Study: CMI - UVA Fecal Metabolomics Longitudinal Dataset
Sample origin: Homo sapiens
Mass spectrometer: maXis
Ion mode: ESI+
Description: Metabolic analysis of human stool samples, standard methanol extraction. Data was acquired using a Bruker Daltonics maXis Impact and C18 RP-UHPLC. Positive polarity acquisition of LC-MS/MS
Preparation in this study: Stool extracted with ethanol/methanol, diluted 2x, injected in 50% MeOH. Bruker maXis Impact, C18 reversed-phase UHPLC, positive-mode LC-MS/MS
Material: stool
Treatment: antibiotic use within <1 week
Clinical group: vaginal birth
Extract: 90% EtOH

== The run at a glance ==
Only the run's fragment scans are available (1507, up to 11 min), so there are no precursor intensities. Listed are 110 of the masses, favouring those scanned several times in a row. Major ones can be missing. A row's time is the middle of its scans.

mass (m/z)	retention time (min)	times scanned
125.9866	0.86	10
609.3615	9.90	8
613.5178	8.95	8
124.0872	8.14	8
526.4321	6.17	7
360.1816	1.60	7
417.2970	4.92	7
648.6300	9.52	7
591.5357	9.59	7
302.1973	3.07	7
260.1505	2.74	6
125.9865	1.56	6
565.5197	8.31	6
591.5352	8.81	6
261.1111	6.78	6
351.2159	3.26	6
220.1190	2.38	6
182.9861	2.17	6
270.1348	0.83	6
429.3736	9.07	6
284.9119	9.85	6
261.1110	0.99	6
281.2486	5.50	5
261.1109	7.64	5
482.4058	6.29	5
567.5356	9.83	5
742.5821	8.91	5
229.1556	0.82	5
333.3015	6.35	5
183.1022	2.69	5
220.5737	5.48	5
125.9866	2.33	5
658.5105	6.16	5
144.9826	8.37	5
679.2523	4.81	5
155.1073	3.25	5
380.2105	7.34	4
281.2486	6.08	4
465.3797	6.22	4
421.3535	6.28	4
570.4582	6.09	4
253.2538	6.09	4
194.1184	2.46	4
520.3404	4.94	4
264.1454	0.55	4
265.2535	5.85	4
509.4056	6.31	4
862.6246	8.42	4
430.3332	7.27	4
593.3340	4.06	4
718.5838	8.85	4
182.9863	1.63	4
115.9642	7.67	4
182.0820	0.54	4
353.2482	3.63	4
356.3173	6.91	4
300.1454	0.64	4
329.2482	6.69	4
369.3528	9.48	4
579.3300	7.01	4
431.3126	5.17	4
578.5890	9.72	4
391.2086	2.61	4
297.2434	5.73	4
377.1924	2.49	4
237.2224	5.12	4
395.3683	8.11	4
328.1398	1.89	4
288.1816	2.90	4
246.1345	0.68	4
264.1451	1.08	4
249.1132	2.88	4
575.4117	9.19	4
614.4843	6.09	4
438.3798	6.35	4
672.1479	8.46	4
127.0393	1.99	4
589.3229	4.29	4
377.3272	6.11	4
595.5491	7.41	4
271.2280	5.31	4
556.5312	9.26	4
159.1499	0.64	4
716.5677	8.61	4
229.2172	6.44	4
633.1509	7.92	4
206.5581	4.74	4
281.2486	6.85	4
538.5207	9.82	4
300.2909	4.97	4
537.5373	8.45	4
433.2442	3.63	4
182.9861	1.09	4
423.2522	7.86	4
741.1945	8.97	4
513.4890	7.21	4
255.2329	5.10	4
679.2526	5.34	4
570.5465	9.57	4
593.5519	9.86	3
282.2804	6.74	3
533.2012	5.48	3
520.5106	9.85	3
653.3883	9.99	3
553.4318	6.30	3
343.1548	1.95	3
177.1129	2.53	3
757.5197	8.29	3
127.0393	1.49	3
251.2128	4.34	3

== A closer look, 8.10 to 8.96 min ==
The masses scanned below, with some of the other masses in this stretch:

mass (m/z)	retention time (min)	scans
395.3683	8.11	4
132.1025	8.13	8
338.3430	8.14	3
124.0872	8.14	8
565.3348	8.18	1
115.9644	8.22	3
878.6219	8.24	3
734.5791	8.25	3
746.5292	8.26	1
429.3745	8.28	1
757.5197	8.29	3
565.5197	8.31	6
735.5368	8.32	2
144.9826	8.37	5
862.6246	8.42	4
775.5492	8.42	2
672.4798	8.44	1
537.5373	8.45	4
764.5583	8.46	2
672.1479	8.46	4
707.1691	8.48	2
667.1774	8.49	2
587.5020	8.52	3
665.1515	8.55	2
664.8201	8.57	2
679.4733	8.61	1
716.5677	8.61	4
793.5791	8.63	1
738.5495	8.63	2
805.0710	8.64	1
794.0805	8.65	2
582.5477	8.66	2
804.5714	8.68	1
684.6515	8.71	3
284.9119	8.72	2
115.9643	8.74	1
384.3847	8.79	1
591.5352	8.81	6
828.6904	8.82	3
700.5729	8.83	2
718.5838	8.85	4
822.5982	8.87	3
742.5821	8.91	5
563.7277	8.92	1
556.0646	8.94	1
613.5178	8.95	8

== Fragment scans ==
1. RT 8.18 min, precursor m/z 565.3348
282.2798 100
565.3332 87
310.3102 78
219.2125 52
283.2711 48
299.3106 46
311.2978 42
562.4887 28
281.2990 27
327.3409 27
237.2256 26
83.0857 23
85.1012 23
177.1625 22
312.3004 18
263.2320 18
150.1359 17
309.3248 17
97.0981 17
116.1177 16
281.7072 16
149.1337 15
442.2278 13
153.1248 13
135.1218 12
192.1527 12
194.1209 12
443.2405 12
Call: Fragments with one fitting formula: 85.1012 C6H13+, 83.0857 C6H11+. No confident formula. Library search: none.

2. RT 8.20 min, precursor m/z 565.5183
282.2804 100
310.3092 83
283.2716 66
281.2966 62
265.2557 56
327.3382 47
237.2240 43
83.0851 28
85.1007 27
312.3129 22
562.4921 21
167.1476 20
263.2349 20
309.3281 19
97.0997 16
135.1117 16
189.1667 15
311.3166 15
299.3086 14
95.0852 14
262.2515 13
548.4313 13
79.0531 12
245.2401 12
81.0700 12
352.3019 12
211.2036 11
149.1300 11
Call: Ion formula C36H69O4+; adduct and structure open. A better scan would help confirm this. Much of the strong signal is not assigned to this ion.

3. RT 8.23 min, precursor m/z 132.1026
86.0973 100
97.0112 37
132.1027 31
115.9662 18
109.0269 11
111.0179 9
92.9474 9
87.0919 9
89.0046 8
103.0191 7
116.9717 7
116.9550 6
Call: Ion C6H14NO2+, likely [M+H]+ of C6H13NO2; structure open.
Structure candidates for C6H13NO2 [M+H]+, most likely first: Leucine, CC(C)CC(N)C(=O)O (50%) | Isoleucine, CCC(C)C(N)C(=O)O (7%) | not listed (43%)
Fragment ions: m/z 132.1027 precursor | m/z 86.0973 C5H12N+ (CH2O2 lost)

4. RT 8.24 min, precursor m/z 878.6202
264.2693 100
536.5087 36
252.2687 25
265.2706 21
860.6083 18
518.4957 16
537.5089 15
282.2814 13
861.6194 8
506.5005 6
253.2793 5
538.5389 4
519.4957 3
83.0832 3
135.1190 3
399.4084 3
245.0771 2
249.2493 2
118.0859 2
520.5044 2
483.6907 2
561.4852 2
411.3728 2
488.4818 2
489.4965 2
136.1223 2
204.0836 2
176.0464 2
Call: Tentatively the lipid Hex2Cer 34:1;O3 (C46H87NO14, [M+H]+).
Fragment ions: m/z 860.6083 C46H86NO13+ (H2O lost) | m/z 518.4957 C34H64NO2+ | m/z 264.2693 C18H34N+ | m/z 252.2687 C17H34N+

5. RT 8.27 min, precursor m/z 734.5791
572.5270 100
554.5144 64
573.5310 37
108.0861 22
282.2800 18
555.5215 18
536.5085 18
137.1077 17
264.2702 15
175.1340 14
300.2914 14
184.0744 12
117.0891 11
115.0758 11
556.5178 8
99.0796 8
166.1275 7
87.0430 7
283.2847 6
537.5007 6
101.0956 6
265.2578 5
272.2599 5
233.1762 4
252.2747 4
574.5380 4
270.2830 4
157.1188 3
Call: Ion C40H80NO10+, likely [M+H]+ of C40H79NO10; structure open.
Fragment ions: m/z 572.5270 C34H70NO5+ | m/z 554.5144 C34H68NO4+ | m/z 300.2914 C18H38NO2+ | m/z 282.2800 C18H36NO+ | m/z 175.1340 C9H19O3+ | m/z 115.0758 C6H11O2+ | m/z 101.0956 C6H13O+

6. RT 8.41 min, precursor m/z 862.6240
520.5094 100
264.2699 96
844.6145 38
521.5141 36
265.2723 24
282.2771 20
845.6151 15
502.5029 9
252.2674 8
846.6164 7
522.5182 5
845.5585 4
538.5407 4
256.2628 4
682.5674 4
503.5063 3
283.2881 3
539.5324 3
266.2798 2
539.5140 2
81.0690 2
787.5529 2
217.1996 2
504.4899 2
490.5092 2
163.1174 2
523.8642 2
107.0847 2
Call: Lipid Hex2Cer 18:1;O2/16:0 (C46H87NO13, [M+H]+), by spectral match.
Fragment ions: m/z 844.6145 C46H86NO12+ (H2O lost) | m/z 520.5094 C34H66NO2+ | m/z 264.2699 C18H34N+

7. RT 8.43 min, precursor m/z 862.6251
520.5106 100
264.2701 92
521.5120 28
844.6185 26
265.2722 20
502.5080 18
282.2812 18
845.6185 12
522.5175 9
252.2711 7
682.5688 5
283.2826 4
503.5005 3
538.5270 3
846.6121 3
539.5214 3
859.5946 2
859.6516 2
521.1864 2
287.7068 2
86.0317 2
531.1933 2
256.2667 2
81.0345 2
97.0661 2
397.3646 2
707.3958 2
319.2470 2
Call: [M+H]+ of Hex2Cer 18:1;O2/16:0, C46H87NO13; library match, given at the level the spectrum supports. Double-bond positions are not determined.
Fragment ions: m/z 844.6185 C46H86NO12+ (H2O lost) | m/z 520.5106 C34H66NO2+

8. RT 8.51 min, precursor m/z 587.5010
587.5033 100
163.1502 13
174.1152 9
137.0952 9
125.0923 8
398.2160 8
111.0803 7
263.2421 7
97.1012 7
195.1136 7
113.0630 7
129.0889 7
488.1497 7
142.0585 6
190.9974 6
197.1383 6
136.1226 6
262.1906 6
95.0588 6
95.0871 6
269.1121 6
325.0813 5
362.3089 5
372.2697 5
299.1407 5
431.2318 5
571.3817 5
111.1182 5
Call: Ion formula probably C36H68NaO4+. This ion alone may not settle the call.

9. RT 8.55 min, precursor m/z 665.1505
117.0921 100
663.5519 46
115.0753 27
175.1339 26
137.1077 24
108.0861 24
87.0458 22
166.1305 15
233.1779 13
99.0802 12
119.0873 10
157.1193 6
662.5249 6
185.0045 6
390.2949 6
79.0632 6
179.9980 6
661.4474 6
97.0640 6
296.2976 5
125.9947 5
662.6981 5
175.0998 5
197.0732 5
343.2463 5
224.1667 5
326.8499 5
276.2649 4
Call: Fragments with one fitting formula: 137.1077 C8H13N2+, 115.0753 C6H11O2+. No confident formula. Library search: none.

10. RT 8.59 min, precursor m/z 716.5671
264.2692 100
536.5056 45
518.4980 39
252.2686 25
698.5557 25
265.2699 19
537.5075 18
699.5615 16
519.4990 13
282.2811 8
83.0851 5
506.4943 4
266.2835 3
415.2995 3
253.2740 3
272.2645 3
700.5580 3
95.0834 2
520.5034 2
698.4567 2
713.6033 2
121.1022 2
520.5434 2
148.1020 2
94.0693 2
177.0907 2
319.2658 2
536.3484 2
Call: Ion C40H78NO9+, likely [M+H]+ of C40H77NO9; structure open. A better scan would help confirm this.
Fragment ions: m/z 698.5557 C40H76NO8+ (H2O lost) | m/z 536.5056 C34H66NO3+ | m/z 264.2692 C18H34N+ | m/z 252.2686 C17H34N+ | m/z 83.0851 C6H11+

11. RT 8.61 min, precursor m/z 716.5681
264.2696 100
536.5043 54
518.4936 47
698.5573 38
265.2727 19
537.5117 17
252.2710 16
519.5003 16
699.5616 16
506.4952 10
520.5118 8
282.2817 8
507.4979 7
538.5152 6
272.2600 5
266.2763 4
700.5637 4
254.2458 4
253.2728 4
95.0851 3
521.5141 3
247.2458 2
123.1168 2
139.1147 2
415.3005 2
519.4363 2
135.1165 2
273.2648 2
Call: Ion C40H78NO9+, likely [M+H]+ of C40H77NO9; structure open. Class: Sphingolipids.
Fragment ions: m/z 698.5573 C40H76NO8+ (H2O lost) | m/z 536.5043 C34H66NO3+ | m/z 518.4936 C34H64NO2+ | m/z 506.4952 C33H64NO2+ | m/z 264.2696 C18H34N+

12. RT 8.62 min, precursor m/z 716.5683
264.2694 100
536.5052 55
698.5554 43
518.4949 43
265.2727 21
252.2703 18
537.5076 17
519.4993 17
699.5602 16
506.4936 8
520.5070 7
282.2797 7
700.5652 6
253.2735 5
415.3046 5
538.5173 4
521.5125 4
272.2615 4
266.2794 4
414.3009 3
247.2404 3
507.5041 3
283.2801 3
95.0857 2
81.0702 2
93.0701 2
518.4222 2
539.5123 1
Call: Ion C40H78NO9+, likely [M+H]+ of C40H77NO9; structure open.
Fragment ions: m/z 698.5554 C40H76NO8+ (H2O lost) | m/z 536.5052 C34H66NO3+ | m/z 518.4949 C34H64NO2+ | m/z 506.4936 C33H64NO2+ | m/z 415.3046 C23H43O6+ | m/z 282.2797 C18H36NO+ | m/z 264.2694 C18H34N+

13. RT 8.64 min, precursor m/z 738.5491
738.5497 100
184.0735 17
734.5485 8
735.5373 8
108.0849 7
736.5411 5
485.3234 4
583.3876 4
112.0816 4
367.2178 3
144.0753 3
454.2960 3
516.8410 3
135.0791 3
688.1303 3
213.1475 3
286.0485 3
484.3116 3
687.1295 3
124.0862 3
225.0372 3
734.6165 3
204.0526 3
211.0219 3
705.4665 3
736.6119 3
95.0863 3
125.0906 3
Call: Comes out with scan 10, and together they fit one molecule, C40H77NO9, as [M+H]+ there and [M+Na]+ here. Going by this scan only: ether phosphatidylcholine; PC O-34:5; C42H76NO7P; [M+H]+.
Fragment ions: m/z 738.5497 precursor | m/z 286.0485 C11H13NO6P+ | m/z 184.0735 C5H15NO4P+ | m/z 95.0863 C7H11+

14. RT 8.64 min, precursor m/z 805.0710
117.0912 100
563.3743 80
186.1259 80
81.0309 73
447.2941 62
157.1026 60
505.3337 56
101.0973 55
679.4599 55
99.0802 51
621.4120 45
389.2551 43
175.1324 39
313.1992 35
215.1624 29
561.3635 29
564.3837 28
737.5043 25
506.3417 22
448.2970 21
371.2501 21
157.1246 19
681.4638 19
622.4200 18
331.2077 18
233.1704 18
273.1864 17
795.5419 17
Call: Fragments with one fitting formula: 117.0912 C6H13O2+. No confident formula. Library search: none.

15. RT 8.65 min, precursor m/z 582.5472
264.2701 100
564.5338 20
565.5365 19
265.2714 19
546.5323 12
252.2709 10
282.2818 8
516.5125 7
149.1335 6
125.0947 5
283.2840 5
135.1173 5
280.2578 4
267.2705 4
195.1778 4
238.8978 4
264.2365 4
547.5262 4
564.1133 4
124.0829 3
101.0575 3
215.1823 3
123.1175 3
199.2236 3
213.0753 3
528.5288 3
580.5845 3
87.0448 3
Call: Ion formula C36H72NO4+; adduct and structure open. A better scan would help confirm this.

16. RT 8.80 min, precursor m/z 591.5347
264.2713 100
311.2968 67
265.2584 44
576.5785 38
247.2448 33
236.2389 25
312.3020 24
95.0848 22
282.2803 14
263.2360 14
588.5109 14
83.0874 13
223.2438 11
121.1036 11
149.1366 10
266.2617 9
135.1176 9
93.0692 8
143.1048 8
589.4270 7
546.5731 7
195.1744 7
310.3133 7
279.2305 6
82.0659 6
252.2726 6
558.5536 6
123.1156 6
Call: Ion formula probably C38H71O4+. A better scan would help confirm this. Much of the strong signal is not assigned to this ion.

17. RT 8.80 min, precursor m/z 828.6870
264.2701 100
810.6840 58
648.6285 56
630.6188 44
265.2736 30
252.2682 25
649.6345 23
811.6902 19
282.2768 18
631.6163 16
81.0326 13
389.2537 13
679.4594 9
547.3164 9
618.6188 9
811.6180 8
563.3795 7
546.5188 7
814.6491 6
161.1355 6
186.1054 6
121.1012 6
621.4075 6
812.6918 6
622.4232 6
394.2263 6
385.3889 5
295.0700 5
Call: Ion formula probably C48H95NO7P+.

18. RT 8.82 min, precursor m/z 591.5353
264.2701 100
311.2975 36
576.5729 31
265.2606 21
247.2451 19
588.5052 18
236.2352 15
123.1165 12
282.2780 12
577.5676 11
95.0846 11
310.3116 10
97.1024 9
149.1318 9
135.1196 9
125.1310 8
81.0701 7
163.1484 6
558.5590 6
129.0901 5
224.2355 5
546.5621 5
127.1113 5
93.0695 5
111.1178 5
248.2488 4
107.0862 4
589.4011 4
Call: Ion formula probably C38H71O4+. A better scan would help confirm this. Much of the strong signal is not assigned to this ion.

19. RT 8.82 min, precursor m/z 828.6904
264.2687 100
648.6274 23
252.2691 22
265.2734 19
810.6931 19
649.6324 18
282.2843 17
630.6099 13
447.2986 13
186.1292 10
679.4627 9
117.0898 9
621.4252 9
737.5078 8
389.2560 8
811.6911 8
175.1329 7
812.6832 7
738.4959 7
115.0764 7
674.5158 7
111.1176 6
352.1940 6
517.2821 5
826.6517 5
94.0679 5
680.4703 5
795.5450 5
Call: Tentatively the lipid PC O-40:2 (C48H94NO7P, [M+H]+). A better scan would help confirm this.
Fragment ions: m/z 648.6274 C42H82NO3+ | m/z 264.2687 C18H34N+ | m/z 252.2691 C17H34N+ | m/z 175.1329 C9H19O3+ | m/z 115.0764 C6H11O2+ | m/z 111.1176 C8H15+

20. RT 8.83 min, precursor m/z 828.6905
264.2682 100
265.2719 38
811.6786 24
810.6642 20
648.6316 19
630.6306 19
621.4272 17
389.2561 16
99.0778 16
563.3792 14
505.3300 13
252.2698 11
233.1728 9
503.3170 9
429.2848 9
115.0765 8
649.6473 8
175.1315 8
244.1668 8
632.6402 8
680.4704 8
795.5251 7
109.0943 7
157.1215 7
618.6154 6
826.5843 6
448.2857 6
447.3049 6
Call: Tentatively the lipid PC O-40:2 (C48H94NO7P, [M+H]+). A better scan would help confirm this.
Fragment ions: m/z 648.6316 C42H82NO3+ | m/z 505.3300 C26H50O7P+ | m/z 389.2561 C23H35NO4+• | m/z 264.2682 C18H34N+ | m/z 252.2698 C17H34N+ | m/z 115.0765 C6H11O2+

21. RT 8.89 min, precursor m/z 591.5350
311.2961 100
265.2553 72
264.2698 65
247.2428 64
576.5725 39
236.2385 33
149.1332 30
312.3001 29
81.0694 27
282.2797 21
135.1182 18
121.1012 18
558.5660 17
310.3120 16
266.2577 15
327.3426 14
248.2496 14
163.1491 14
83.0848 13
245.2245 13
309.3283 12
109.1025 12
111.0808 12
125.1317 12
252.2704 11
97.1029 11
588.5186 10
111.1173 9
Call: Ion formula probably C38H71O4+. A better scan would help confirm this.

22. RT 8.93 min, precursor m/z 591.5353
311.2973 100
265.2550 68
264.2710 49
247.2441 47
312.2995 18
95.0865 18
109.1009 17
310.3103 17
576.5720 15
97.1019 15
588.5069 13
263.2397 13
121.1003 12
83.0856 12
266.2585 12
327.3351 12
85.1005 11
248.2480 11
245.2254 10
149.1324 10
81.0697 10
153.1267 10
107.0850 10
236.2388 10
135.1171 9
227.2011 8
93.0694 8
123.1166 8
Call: Ion formula probably C38H71O4+. A better scan would help confirm this.

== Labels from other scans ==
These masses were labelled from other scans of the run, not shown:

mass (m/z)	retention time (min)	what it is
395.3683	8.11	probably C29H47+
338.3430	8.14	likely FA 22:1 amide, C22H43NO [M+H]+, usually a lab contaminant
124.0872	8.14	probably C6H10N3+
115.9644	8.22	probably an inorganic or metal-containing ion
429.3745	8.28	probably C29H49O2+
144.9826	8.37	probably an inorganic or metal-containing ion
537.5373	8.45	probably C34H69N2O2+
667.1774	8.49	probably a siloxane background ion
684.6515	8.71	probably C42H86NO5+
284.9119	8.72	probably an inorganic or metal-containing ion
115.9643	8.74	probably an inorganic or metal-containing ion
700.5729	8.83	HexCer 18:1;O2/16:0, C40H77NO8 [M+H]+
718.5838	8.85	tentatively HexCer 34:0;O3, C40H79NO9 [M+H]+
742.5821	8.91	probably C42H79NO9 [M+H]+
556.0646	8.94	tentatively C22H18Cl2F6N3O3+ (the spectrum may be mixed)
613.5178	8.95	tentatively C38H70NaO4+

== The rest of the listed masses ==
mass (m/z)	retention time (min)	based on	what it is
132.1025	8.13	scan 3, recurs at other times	probably C6H13NO2 [M+H]+ (perhaps background, or a peak's tail)
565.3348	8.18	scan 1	no label
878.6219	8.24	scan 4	tentatively Hex2Cer 34:1;O3, C46H87NO14 [M+H]+
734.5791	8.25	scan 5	probably C40H79NO10 [M+H]+
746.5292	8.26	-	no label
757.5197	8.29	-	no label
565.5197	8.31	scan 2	probably C36H69O4+ (the spectrum may be mixed)
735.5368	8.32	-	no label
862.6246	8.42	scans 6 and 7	putatively Hex2Cer 18:1;O2/16:0, C46H87NO13 [M+H]+
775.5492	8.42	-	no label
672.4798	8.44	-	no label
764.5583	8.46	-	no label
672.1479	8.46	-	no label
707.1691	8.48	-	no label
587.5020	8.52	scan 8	tentatively C36H68NaO4+
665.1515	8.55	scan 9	no label
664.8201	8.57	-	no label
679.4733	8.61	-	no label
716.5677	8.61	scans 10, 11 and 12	probably C40H77NO9 [M+H]+
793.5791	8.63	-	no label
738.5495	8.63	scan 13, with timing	PC O-34:5, C42H76NO7P [M+H]+, though it may just be [M+Na]+ of the molecule that gives 716.5677 (C40H77NO9)
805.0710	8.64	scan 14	no label
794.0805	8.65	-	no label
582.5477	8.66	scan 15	probably C36H72NO4+
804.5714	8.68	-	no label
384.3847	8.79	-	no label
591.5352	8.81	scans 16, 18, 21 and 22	tentatively C38H71O4+ (the spectrum may be mixed)
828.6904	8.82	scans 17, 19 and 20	tentatively PC O-40:2, C48H94NO7P [M+H]+
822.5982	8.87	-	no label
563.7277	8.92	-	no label